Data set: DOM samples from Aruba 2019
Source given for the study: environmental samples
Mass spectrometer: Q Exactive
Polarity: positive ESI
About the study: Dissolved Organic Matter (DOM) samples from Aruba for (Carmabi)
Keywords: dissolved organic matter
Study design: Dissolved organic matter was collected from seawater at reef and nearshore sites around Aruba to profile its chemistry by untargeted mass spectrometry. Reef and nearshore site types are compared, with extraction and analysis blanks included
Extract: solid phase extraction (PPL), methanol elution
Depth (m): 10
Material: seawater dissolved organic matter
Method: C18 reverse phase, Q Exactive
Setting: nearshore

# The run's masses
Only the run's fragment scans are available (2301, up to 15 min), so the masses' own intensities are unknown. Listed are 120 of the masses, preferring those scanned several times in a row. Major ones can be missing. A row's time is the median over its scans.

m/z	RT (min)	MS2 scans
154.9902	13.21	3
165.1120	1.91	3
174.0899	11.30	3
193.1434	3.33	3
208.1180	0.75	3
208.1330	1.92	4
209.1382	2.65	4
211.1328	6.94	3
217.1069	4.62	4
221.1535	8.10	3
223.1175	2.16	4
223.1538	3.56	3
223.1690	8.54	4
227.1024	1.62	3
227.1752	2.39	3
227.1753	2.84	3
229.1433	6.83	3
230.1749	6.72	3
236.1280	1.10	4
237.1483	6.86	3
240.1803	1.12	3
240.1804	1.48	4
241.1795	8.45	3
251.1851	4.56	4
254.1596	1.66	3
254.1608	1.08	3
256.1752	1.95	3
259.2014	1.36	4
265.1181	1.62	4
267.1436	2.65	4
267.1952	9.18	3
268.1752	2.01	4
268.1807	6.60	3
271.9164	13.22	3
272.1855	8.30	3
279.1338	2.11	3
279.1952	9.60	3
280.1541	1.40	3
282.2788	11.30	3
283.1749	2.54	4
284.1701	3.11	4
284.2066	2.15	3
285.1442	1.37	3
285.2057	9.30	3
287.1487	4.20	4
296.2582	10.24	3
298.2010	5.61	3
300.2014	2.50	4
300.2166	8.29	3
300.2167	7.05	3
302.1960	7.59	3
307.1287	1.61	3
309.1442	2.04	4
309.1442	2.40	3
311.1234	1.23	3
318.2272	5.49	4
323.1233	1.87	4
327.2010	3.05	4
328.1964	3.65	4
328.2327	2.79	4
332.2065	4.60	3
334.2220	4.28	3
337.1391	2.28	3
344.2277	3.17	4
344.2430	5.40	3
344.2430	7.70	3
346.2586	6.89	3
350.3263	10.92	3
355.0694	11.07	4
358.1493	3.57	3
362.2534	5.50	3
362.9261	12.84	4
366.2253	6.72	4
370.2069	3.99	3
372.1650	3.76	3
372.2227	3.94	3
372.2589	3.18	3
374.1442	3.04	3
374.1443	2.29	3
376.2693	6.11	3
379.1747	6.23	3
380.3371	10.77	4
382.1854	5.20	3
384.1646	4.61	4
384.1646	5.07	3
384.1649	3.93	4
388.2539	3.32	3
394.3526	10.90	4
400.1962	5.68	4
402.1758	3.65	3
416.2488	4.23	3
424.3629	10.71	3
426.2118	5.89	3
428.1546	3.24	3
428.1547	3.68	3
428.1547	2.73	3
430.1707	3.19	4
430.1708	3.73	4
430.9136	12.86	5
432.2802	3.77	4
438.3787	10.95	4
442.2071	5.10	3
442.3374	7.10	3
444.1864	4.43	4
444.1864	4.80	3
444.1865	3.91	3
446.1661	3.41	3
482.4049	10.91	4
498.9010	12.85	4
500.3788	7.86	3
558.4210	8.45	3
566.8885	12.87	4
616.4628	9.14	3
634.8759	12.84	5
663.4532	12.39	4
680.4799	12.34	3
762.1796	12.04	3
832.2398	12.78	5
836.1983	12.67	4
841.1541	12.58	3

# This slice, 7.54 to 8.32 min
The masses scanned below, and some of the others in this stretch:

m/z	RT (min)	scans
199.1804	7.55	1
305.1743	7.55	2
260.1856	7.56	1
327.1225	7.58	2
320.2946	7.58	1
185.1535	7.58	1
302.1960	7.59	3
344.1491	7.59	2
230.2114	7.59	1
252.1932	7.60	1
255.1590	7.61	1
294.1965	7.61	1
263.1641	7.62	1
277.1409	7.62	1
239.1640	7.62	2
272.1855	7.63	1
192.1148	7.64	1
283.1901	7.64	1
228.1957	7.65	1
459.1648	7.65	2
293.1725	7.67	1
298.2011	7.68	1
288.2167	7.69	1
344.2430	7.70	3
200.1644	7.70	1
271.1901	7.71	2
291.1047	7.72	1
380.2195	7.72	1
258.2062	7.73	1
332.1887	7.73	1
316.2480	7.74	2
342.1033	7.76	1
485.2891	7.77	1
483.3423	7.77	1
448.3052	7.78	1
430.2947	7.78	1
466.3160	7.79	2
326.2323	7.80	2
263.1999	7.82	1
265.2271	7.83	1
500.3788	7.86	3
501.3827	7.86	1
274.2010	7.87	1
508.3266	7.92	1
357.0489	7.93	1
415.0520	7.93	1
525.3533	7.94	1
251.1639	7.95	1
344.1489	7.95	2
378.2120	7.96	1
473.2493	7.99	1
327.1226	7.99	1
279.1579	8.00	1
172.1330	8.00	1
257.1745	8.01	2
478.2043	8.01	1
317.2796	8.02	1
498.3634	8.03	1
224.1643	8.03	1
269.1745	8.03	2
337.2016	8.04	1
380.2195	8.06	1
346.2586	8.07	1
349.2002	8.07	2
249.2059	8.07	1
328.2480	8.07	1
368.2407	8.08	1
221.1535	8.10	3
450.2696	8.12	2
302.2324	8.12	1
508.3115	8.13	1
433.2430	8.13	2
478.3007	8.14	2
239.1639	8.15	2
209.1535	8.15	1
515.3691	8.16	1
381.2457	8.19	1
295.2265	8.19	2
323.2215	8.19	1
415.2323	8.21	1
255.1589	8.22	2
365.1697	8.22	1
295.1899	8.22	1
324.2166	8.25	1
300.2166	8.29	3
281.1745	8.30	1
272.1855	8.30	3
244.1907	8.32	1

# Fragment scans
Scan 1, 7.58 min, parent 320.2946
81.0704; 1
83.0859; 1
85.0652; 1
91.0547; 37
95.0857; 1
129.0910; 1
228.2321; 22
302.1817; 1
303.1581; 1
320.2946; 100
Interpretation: Composition C21H38NO+; not identified further. Class: Benzene and substituted derivatives.
Structure candidates for C21H38NO [M]+, most likely first: 0.18 benzyl-(2-hydroxydodecyl)-dimethylazanium, CCCCCCCCCCC(O)C[N+](C)(C)Cc1ccccc1 | 0.12 benzyl-(12-hydroxydodecyl)-dimethylazanium, C[N+](C)(CCCCCCCCCCCCO)Cc1ccccc1 | 0.05 benzyl-(11-hydroxydodecyl)-dimethylazanium, CC(O)CCCCCCCCCC[N+](C)(C)Cc1ccccc1 | 0.65 none of these
Peak formulas, by exact mass: m/z 320.2946 C21H38NO+ precursor | m/z 228.2321 C14H30NO+ loss of C7H8 | m/z 91.0547 C7H7+

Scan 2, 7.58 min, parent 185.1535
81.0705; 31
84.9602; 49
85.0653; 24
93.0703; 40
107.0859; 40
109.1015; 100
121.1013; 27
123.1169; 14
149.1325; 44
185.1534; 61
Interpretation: Likely formula C11H20O2 ([M+H]+, ion C11H21O2+).
Peak formulas, by exact mass: m/z 185.1534 C11H21O2+ precursor | m/z 149.1325 C11H17+ loss of 2 H2O | m/z 123.1169 C9H15+ loss of C2H6O2 | m/z 121.1013 C9H13+ | m/z 109.1015 C8H13+ loss of C3H8O2 | m/z 107.0859 C8H11+ | m/z 93.0703 C7H9+ | m/z 85.0653 C5H9O+ | m/z 81.0705 C6H9+

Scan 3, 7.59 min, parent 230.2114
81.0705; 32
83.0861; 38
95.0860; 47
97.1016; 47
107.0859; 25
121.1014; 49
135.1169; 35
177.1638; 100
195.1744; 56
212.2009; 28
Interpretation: Likely formula C13H27NO2 ([M+H]+, ion C13H28NO2+). Class: Fatty Acyls.
Structure candidates for C13H27NO2 [M+H]+, most likely first: 0.07 NC(=O)CCCCCCCCCCCCO (in silico) | 0.05 13-amino-tridecanoic acid, NCCCCCCCCCCCCC(=O)O | 0.05 12-aminotridecanoic acid, CC(N)CCCCCCCCCCC(=O)O | 0.83 none of these
Peak formulas, by exact mass: m/z 212.2009 C13H26NO+ loss of H2O | m/z 195.1744 C13H23O+ loss of H2O + NH3 | m/z 177.1638 C13H21+ loss of 2 H2O + NH3 | m/z 135.1169 C10H15+ | m/z 121.1014 C9H13+ | m/z 107.0859 C8H11+ | m/z 97.1016 C7H13+ | m/z 95.0860 C7H11+ | m/z 83.0861 C6H11+ | m/z 81.0705 C6H9+

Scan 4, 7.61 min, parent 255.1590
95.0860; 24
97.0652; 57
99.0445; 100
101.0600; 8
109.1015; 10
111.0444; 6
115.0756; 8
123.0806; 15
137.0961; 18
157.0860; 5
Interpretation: Composition C14H23O4+; not identified further.
Peak formulas, by exact mass: m/z 157.0860 C8H13O3+ loss of C6H10O | m/z 137.0961 C9H13O+ | m/z 123.0806 C8H11O+ | m/z 115.0756 C6H11O2+ | m/z 111.0444 C6H7O2+ | m/z 109.1015 C8H13+ | m/z 101.0600 C5H9O2+ | m/z 99.0445 C5H7O2+ | m/z 97.0652 C6H9O+ | m/z 95.0860 C7H11+

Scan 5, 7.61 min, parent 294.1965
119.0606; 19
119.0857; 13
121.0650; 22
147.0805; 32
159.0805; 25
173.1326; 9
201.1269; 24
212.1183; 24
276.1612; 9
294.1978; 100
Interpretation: Likely formula C19H23N3 ([M+H]+, ion C19H24N3+). Class: Benzene and substituted derivatives.
Structure candidates for C19H23N3 [M+H]+, most likely first: 0.26 2-cyclohexyl-1,3-diphenylguanidine, c1ccc(NC(=NC2CCCCC2)Nc2ccccc2)cc1 | 0.74 none of these
Peak formulas, by exact mass: m/z 294.1978 C19H24N3+ precursor | m/z 212.1183 C13H14N3+ loss of C6H10 | m/z 201.1269 C12H15N3+• | m/z 173.1326 C13H17+ | m/z 119.0857 C9H11+ | m/z 119.0606 C7H7N2+

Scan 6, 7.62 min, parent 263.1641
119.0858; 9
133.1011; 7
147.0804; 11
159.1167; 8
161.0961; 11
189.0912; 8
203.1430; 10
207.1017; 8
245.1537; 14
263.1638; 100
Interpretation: Composition C16H23O3+; not identified further.
Peak formulas, by exact mass: m/z 263.1638 C16H23O3+ precursor | m/z 245.1537 C16H21O2+ loss of H2O | m/z 207.1017 C12H15O3+ loss of C4H8 | m/z 203.1430 C14H19O+ loss of C2H4O2 | m/z 189.0912 C12H13O2+ loss of C4H10O | m/z 161.0961 C11H13O+ | m/z 159.1167 C12H15+ | m/z 147.0804 C10H11O+ | m/z 133.1011 C10H13+ | m/z 119.0858 C9H11+

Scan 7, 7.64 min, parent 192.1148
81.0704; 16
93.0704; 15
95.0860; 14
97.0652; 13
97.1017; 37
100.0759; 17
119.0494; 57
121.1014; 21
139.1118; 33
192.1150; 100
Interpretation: By mass alone: 139.1118 C9H15O+, 121.1014 C9H13+, 100.0759 C5H10NO+, 97.1017 C7H13+, 97.0652 C6H9O+, 95.0860 C7H11+, 93.0704 C7H9+, 81.0704 C6H9+.

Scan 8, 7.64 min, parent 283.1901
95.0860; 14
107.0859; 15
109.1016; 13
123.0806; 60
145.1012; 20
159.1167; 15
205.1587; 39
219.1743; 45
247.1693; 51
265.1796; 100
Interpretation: Likely formula C16H26O4 ([M+H]+, ion C16H27O4+).
Peak formulas, by exact mass: m/z 265.1796 C16H25O3+ loss of H2O | m/z 247.1693 C16H23O2+ loss of 2 H2O | m/z 219.1743 C15H23O+ loss of CH2O2 + H2O | m/z 205.1587 C14H21O+ loss of C2H6O3 | m/z 145.1012 C11H13+ | m/z 123.0806 C8H11O+ | m/z 109.1016 C8H13+ | m/z 107.0859 C8H11+ | m/z 95.0860 C7H11+

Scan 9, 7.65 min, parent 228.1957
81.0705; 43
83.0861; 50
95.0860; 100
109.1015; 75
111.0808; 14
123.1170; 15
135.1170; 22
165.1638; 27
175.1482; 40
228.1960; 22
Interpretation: Composition C13H26NO2+; not identified further. Class: Fatty Acyls.
Peak formulas, by exact mass: m/z 228.1960 C13H26NO2+ precursor | m/z 175.1482 C13H19+ loss of 2 H2O + NH3 | m/z 165.1638 C12H21+ loss of CH5NO2 | m/z 135.1170 C10H15+ | m/z 123.1170 C9H15+ | m/z 111.0808 C7H11O+ | m/z 109.1015 C8H13+ | m/z 95.0860 C7H11+ | m/z 83.0861 C6H11+ | m/z 81.0705 C6H9+

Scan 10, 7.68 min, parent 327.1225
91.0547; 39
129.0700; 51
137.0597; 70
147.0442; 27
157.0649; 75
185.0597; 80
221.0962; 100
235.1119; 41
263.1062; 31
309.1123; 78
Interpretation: Composition C19H19O5+; not identified further.
Peak formulas, by exact mass: m/z 309.1123 C19H17O4+ loss of H2O | m/z 263.1062 C18H15O2+ loss of CH2O2 + H2O | m/z 235.1119 C17H15O+ loss of C2H4O4 | m/z 221.0962 C16H13O+ | m/z 185.0597 C12H9O2+ | m/z 157.0649 C11H9O+ | m/z 147.0442 C9H7O2+ | m/z 137.0597 C8H9O2+ | m/z 129.0700 C10H9+ | m/z 91.0547 C7H7+

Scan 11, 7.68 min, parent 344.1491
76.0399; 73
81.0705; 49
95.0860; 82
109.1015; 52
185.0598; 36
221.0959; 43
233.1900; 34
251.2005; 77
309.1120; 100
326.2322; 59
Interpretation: Tentative composition C19H22NO5+.
Peak formulas, by exact mass: m/z 309.1120 C19H17O4+ loss of H2O + NH3 | m/z 221.0959 C16H13O+ | m/z 185.0598 C12H9O2+ | m/z 109.1015 C8H13+ | m/z 95.0860 C7H11+ | m/z 81.0705 C6H9+

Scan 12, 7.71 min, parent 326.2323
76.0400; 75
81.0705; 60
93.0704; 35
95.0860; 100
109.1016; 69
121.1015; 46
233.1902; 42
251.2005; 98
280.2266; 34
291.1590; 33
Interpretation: Neutral losses: CH2O2 to 280.2266, C2H5NO2 to 251.2005. By mass alone: 121.1015 C9H13+, 109.1016 C8H13+, 95.0860 C7H11+, 93.0704 C7H9+.

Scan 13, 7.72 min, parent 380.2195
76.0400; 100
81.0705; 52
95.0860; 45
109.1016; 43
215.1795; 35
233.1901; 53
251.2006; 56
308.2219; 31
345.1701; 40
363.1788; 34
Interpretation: By mass alone: 109.1016 C8H13+, 95.0860 C7H11+.

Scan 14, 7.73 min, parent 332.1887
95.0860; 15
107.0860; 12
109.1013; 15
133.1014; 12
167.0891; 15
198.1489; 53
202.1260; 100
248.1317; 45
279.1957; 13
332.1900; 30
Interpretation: Likely formula C16H29NO4S ([M+H]+, ion C16H30NO4S+). Class: Carboxylic acids and derivatives.
Peak formulas, by exact mass: m/z 332.1900 C16H30NO4S+ precursor | m/z 248.1317 C11H22NO3S+ loss of C5H8O | m/z 202.1260 C10H20NOS+ | m/z 198.1489 C11H20NO2+ | m/z 167.0891 C10H15S+ | m/z 133.1014 C10H13+ | m/z 109.1013 C8H13+ | m/z 107.0860 C8H11+ | m/z 95.0860 C7H11+

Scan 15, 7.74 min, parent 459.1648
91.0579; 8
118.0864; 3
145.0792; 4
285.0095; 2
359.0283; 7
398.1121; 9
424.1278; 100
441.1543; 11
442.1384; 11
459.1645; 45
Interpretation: Neutral losses: NH3 to 442.1384, H2O to 441.1543, H2O + NH3 to 424.1278.

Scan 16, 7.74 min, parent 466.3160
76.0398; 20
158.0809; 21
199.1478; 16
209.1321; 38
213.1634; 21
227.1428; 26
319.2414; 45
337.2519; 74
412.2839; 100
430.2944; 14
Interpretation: Composition C26H44NO6+; not identified further.

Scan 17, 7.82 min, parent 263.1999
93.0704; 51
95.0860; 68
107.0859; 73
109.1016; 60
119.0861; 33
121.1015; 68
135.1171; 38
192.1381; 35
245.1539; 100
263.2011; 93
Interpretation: By mass alone: 135.1171 C10H15+, 121.1015 C9H13+, 119.0861 C9H11+, 109.1016 C8H13+, 107.0859 C8H11+, 95.0860 C7H11+, 93.0704 C7H9+.

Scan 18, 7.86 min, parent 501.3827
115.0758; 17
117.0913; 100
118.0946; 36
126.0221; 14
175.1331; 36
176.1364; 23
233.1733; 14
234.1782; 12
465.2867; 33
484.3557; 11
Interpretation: [M+NH4]+ of C24H50O9; probably PPG (8), CC(O)COC(C)COC(C)COC(C)COC(C)COC(C)COC(C)COC(C)CO or a near isomer. Class: Organooxygen compounds. The selected precursor is its M+1 isotope peak.

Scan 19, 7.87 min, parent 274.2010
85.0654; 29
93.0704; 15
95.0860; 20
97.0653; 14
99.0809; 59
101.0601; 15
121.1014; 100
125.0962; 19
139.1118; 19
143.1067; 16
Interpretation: Composition C14H28NO4+; not identified further.
Peak formulas, by exact mass: m/z 143.1067 C8H15O2+ | m/z 139.1118 C9H15O+ | m/z 125.0962 C8H13O+ | m/z 121.1014 C9H13+ | m/z 101.0601 C5H9O2+ | m/z 99.0809 C6H11O+ | m/z 97.0653 C6H9O+ | m/z 95.0860 C7H11+ | m/z 93.0704 C7H9+ | m/z 85.0654 C5H9O+

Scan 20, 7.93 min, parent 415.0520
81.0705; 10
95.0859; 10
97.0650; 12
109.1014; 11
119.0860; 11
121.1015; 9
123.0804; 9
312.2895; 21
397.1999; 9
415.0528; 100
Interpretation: By mass alone: 123.0804 C8H11O+, 121.1015 C9H13+, 119.0860 C9H11+, 109.1014 C8H13+, 97.0650 C6H9O+, 95.0859 C7H11+, 81.0705 C6H9+.

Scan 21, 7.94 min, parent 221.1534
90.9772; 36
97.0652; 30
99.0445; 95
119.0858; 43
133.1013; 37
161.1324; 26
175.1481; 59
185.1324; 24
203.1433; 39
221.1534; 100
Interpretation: Composition C14H21O2+; not identified further.
Peak formulas, by exact mass: m/z 221.1534 C14H21O2+ precursor | m/z 203.1433 C14H19O+ loss of H2O | m/z 185.1324 C14H17+ loss of 2 H2O | m/z 175.1481 C13H19+ loss of CH2O2 | m/z 161.1324 C12H17+ loss of C2H4O2 | m/z 133.1013 C10H13+ loss of C4H8O2 | m/z 119.0858 C9H11+ | m/z 99.0445 C5H7O2+ | m/z 97.0652 C6H9O+

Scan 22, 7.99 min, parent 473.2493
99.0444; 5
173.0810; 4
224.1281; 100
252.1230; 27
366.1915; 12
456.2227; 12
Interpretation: Tentative formulas, best first: C22H37N2O9+, score 0.90. Under C22H37N2O9+: fragment formulas: 456.2227 C22H34NO9+, 366.1915 C19H28NO6+, 252.1230 C13H18NO4+, 224.1281 C12H18NO3+, 99.0444 C5H7O2+. Neutral losses: NH3 to 456.2227.

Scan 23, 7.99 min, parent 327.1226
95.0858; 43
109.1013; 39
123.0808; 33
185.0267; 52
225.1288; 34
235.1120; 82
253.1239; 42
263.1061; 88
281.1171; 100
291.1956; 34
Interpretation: Composition C19H19O5+; not identified further.
Peak formulas, by exact mass: m/z 281.1171 C18H17O3+ loss of CH2O2 | m/z 235.1120 C17H15O+ loss of C2H4O4 | m/z 123.0808 C8H11O+ | m/z 109.1013 C8H13+ | m/z 95.0858 C7H11+

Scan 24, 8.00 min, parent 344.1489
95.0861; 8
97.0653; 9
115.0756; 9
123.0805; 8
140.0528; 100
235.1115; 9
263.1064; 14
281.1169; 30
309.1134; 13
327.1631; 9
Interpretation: Tentative composition C19H22NO5+. This scan alone may not settle the call. Much of the strong signal is not assigned to this ion.

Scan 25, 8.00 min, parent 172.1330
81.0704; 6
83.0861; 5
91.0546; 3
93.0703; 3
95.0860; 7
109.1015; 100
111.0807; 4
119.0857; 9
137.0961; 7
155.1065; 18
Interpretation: Composition C9H18NO2+; not identified further.
Peak formulas, by exact mass: m/z 155.1065 C9H15O2+ loss of NH3 | m/z 137.0961 C9H13O+ loss of H2O + NH3 | m/z 119.0857 C9H11+ loss of 2 H2O + NH3 | m/z 111.0807 C7H11O+ loss of C2H7NO | m/z 109.1015 C8H13+ loss of CH5NO2 | m/z 95.0860 C7H11+ loss of C2H7NO2 | m/z 83.0861 C6H11+ loss of C3H7NO2 | m/z 81.0704 C6H9+ loss of C3H9NO2

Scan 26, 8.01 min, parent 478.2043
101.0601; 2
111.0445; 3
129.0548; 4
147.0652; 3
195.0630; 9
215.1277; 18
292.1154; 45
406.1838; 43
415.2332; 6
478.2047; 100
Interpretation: Tentative formulas, best first: C22H33NNaO9+, score 0.28. By mass alone: 147.0652 C6H11O4+, 129.0548 C6H9O3+, 111.0445 C6H7O2+, 101.0601 C5H9O2+.

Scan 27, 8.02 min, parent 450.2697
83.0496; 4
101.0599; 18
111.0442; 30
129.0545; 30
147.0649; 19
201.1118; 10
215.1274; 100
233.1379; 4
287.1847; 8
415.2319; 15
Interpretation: Likely formula C21H36O9 ([M+NH4]+, ion C21H40NO9+).
Peak formulas, by exact mass: m/z 215.1274 C11H19O4+ | m/z 201.1118 C10H17O4+ | m/z 147.0649 C6H11O4+ | m/z 129.0545 C6H9O3+ | m/z 111.0442 C6H7O2+ | m/z 101.0599 C5H9O2+ | m/z 83.0496 C5H7O+

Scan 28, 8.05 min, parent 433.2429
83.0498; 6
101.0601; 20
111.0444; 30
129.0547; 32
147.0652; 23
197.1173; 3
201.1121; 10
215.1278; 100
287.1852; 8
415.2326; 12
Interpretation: Elutes with scan 27, and the two masses fit one molecule, C21H36O9, as [M+NH4]+ there and [M+H]+ here. So this ion is probably C21H37O9+.
Peak formulas, by exact mass: m/z 415.2326 C21H35O8+ loss of H2O | m/z 287.1852 C15H27O5+ | m/z 215.1278 C11H19O4+ | m/z 201.1121 C10H17O4+ | m/z 147.0652 C6H11O4+ | m/z 129.0547 C6H9O3+ | m/z 111.0444 C6H7O2+ | m/z 101.0601 C5H9O2+ | m/z 83.0498 C5H7O+

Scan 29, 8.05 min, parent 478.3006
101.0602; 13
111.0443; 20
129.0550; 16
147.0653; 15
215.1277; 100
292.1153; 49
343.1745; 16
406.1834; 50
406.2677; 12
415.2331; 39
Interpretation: Likely formula C23H40O9 ([M+NH4]+, ion C23H44NO9+).
Peak formulas, by exact mass: m/z 415.2331 C21H35O8+ | m/z 215.1277 C11H19O4+ | m/z 147.0653 C6H11O4+ | m/z 129.0550 C6H9O3+ | m/z 111.0443 C6H7O2+ | m/z 101.0602 C5H9O2+

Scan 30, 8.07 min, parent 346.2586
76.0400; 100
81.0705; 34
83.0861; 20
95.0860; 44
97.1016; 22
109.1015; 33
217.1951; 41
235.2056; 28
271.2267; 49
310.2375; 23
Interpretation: Likely formula C18H35NO5 ([M+H]+, ion C18H36NO5+). Class: Carboxylic acids and derivatives.
Peak formulas, by exact mass: m/z 310.2375 C18H32NO3+ loss of 2 H2O | m/z 271.2267 C16H31O3+ loss of C2H5NO2 | m/z 235.2056 C16H27O+ | m/z 217.1951 C16H25+ | m/z 109.1015 C8H13+ | m/z 97.1016 C7H13+ | m/z 95.0860 C7H11+ | m/z 83.0861 C6H11+ | m/z 81.0705 C6H9+ | m/z 76.0400 C2H6NO2+

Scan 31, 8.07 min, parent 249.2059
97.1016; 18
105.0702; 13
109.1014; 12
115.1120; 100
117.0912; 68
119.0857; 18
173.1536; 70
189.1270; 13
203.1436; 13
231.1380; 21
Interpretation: Likely formula C13H28O4 ([M+H]+, ion C13H29O4+). Class: Organooxygen compounds.
Peak formulas, by exact mass: m/z 173.1536 C10H21O2+ loss of C3H8O2 | m/z 119.0857 C9H11+ | m/z 117.0912 C6H13O2+ | m/z 115.1120 C7H15O+ | m/z 109.1014 C8H13+ | m/z 105.0702 C8H9+ | m/z 97.1016 C7H13+

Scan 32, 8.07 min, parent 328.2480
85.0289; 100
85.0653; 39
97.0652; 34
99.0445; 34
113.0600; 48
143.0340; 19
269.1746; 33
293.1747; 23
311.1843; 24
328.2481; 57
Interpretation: Composition C18H34NO4+; not identified further.
Peak formulas, by exact mass: m/z 328.2481 C18H34NO4+ precursor | m/z 269.1746 C15H25O4+ loss of C3H9N | m/z 143.0340 C6H7O4+ | m/z 113.0600 C6H9O2+ | m/z 99.0445 C5H7O2+ | m/z 97.0652 C6H9O+ | m/z 85.0653 C5H9O+ | m/z 85.0289 C4H5O2+

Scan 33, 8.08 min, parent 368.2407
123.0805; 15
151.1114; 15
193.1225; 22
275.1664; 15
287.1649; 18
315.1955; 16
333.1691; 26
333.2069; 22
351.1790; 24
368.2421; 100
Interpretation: Elutes with scan 30, and the two masses fit one molecule, C18H35NO5, as [M+H]+ there and [M+Na]+ here. So this ion is probably C18H35NNaO5+.
Peak formulas, by exact mass: m/z 368.2421 C18H35NNaO5+ precursor | m/z 193.1225 C12H17O2+ | m/z 151.1114 C10H15O+ | m/z 123.0805 C8H11O+

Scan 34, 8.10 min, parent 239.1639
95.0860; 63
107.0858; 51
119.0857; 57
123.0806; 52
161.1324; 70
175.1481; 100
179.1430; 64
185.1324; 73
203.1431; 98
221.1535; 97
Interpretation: Composition C14H23O3+; not identified further.
Peak formulas, by exact mass: m/z 221.1535 C14H21O2+ loss of H2O | m/z 203.1431 C14H19O+ loss of 2 H2O | m/z 185.1324 C14H17+ loss of 3 H2O | m/z 179.1430 C12H19O+ loss of C2H4O2 | m/z 175.1481 C13H19+ loss of CH2O2 + H2O | m/z 161.1324 C12H17+ loss of C2H6O3 | m/z 123.0806 C8H11O+ | m/z 119.0857 C9H11+ | m/z 107.0858 C8H11+ | m/z 95.0860 C7H11+

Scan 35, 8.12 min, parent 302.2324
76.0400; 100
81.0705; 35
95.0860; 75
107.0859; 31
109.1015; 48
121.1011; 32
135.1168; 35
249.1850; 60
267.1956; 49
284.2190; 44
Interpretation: Composition C16H32NO4+; not identified further.
Peak formulas, by exact mass: m/z 267.1956 C16H27O3+ loss of H2O + NH3 | m/z 249.1850 C16H25O2+ loss of 2 H2O + NH3 | m/z 135.1168 C10H15+ | m/z 121.1011 C9H13+ | m/z 109.1015 C8H13+ | m/z 107.0859 C8H11+ | m/z 95.0860 C7H11+ | m/z 81.0705 C6H9+

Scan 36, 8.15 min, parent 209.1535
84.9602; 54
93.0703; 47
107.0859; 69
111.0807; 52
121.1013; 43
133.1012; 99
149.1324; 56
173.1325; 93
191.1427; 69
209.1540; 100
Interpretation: Composition C13H21O2+; not identified further.
Peak formulas, by exact mass: m/z 209.1540 C13H21O2+ precursor | m/z 191.1427 C13H19O+ loss of H2O | m/z 173.1325 C13H17+ loss of 2 H2O | m/z 149.1324 C11H17+ loss of C2H4O2 | m/z 133.1012 C10H13+ loss of C3H8O2 | m/z 121.1013 C9H13+ loss of C4H8O2 | m/z 111.0807 C7H11O+ loss of C6H10O | m/z 107.0859 C8H11+ | m/z 93.0703 C7H9+

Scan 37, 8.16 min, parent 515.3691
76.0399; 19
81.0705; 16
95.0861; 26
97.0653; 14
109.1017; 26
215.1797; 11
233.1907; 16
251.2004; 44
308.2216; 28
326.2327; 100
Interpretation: Likely formula C27H47NO7 ([M+NH4]+, ion C27H51N2O7+). Class: Carboxylic acids and derivatives.
Peak formulas, by exact mass: m/z 326.2327 C18H32NO4+ | m/z 308.2216 C18H30NO3+ | m/z 251.2004 C16H27O2+ | m/z 233.1907 C16H25O+ | m/z 215.1797 C16H23+ | m/z 109.1017 C8H13+ | m/z 97.0653 C6H9O+ | m/z 95.0861 C7H11+ | m/z 81.0705 C6H9+ | m/z 76.0399 C2H6NO2+

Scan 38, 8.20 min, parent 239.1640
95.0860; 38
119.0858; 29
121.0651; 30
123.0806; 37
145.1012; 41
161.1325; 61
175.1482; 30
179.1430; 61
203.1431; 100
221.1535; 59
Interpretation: Composition C14H23O3+; not identified further.
Peak formulas, by exact mass: m/z 221.1535 C14H21O2+ loss of H2O | m/z 203.1431 C14H19O+ loss of 2 H2O | m/z 179.1430 C12H19O+ loss of C2H4O2 | m/z 175.1482 C13H19+ loss of CH2O2 + H2O | m/z 161.1325 C12H17+ loss of C2H6O3 | m/z 145.1012 C11H13+ | m/z 123.0806 C8H11O+ | m/z 121.0651 C8H9O+ | m/z 119.0858 C9H11+ | m/z 95.0860 C7H11+

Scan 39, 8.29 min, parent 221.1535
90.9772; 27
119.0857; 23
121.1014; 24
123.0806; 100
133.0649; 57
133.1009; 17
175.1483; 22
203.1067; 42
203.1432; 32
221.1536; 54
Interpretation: Composition C14H21O2+; not identified further.
Peak formulas, by exact mass: m/z 221.1536 C14H21O2+ precursor | m/z 203.1432 C14H19O+ loss of H2O | m/z 175.1483 C13H19+ loss of CH2O2 | m/z 133.1009 C10H13+ loss of C4H8O2 | m/z 133.0649 C9H9O+ loss of C5H12O | m/z 123.0806 C8H11O+ loss of C6H10O | m/z 121.1014 C9H13+ | m/z 119.0857 C9H11+

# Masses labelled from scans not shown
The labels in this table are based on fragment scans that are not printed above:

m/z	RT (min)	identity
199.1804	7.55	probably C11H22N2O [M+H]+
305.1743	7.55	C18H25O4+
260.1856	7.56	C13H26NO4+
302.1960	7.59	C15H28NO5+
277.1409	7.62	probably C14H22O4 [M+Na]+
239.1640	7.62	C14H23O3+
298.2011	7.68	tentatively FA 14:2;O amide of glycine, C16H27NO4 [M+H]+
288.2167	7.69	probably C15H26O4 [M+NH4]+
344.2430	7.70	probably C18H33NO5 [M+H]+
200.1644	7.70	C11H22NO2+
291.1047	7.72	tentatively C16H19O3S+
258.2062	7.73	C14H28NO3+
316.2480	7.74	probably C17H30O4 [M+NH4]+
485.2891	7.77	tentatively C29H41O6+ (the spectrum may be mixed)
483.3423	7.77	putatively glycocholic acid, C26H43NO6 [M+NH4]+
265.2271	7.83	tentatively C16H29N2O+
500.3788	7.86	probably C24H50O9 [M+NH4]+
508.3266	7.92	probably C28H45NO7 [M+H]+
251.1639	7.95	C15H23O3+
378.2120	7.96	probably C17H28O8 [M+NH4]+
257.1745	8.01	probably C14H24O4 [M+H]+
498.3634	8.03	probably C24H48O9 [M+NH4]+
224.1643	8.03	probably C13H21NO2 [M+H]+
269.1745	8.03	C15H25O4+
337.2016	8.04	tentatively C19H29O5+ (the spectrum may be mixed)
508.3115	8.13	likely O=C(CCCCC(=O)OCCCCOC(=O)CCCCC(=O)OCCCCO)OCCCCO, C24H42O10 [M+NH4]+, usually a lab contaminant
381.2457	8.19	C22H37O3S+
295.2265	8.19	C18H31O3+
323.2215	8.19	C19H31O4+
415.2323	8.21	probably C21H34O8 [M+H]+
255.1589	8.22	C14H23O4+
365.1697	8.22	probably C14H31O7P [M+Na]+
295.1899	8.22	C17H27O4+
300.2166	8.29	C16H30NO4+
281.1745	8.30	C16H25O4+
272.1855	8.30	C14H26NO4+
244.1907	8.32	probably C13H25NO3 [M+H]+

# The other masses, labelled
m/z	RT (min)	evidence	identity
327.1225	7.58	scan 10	C19H19O5+
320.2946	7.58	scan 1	C21H38NO+
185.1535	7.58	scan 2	probably C11H20O2 [M+H]+
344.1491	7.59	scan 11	tentatively C19H22NO5+
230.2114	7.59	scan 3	probably C13H27NO2 [M+H]+
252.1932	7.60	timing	probably [M+Na]+ of the molecule that gives 230.2114 (C13H27NO2)
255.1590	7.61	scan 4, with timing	probably [M+H]+ of the molecule that gives 277.1409 (C14H22O4)
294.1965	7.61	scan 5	probably C19H23N3 [M+H]+
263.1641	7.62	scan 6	C16H23O3+
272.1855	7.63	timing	probably [M+NH4]+ of the molecule that gives 277.1409 (C14H22O4)
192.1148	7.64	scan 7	not assigned
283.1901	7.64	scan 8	probably C16H26O4 [M+H]+
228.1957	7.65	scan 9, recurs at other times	C13H26NO2+ (perhaps background, or a peak's tail)
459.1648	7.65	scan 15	not assigned
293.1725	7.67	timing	probably [M+Na]+ of the molecule that gives 288.2167 (C15H26O4)
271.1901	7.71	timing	probably [M+H]+ of the molecule that gives 288.2167 (C15H26O4)
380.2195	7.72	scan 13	not assigned
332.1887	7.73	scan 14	probably C16H29NO4S [M+H]+
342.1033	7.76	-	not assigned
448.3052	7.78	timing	probably [M+H-H2O]+ of the molecule that gives 483.3423 (putatively glycocholic acid)
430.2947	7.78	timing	probably [M+H-2H2O]+ of the molecule that gives 483.3423 (putatively glycocholic acid)
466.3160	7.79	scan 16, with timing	probably [M+H]+ of the molecule that gives 483.3423 (putatively glycocholic acid)
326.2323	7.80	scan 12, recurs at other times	not assigned (perhaps background, or a peak's tail)
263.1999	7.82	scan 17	not assigned
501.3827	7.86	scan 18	perhaps an isotope peak of C24H54NO9+
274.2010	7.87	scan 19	C14H28NO4+
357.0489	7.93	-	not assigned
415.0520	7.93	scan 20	not assigned
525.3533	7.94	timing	probably [M+NH4]+ of the molecule that gives 508.3266 (C28H45NO7)
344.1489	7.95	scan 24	tentatively C19H22NO5+ (the spectrum may be mixed)
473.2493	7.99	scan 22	not assigned
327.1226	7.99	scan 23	C19H19O5+
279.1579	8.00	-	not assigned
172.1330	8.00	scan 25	C9H18NO2+
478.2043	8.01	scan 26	not assigned
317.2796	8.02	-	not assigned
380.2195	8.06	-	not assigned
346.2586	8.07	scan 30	probably C18H35NO5 [M+H]+
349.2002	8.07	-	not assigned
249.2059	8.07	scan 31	probably C13H28O4 [M+H]+
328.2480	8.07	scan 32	C18H34NO4+
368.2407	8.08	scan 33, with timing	probably [M+Na]+ of the molecule that gives 346.2586 (C18H35NO5)
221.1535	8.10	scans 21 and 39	C14H21O2+
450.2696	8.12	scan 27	probably C21H36O9 [M+NH4]+
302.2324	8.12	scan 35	C16H32NO4+
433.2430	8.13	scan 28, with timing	probably [M+H]+ of the molecule that gives 450.2696 (C21H36O9)
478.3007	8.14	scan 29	probably C23H40O9 [M+NH4]+
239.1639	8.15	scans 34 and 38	C14H23O3+
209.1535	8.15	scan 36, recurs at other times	C13H21O2+ (perhaps background, or a peak's tail)
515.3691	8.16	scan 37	probably C27H47NO7 [M+NH4]+
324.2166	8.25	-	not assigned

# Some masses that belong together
- At 7.59 min, 2 masses probably come from one molecule, C13H27NO2: 230.2114 [M+H]+ and 252.1932 [M+Na]+.
- At 7.62 min, 3 masses probably come from one molecule, C14H22O4: 277.1409 [M+Na]+, 255.1590 [M+H]+ and 272.1855 [M+NH4]+.
- At 7.69 min, 3 masses probably come from one molecule, C15H26O4: 288.2167 [M+NH4]+, 271.1901 [M+H]+ and 293.1725 [M+Na]+.
- At 7.77 min, 4 masses probably come from one molecule, putatively glycocholic acid (C26H43NO6): 483.3423 [M+NH4]+, 466.3160 [M+H]+, 448.3052 [M+H-H2O]+ and 430.2947 [M+H-2H2O]+.
- At 7.92 min, 2 masses probably come from one molecule, C28H45NO7: 508.3266 [M+H]+ and 525.3533 [M+NH4]+.
- At 8.07 min, 2 masses probably come from one molecule, C18H35NO5: 346.2586 [M+H]+ and 368.2407 [M+Na]+.
- At 8.12 min, 2 masses probably come from one molecule, C21H36O9: 450.2696 [M+NH4]+ and 433.2430 [M+H]+.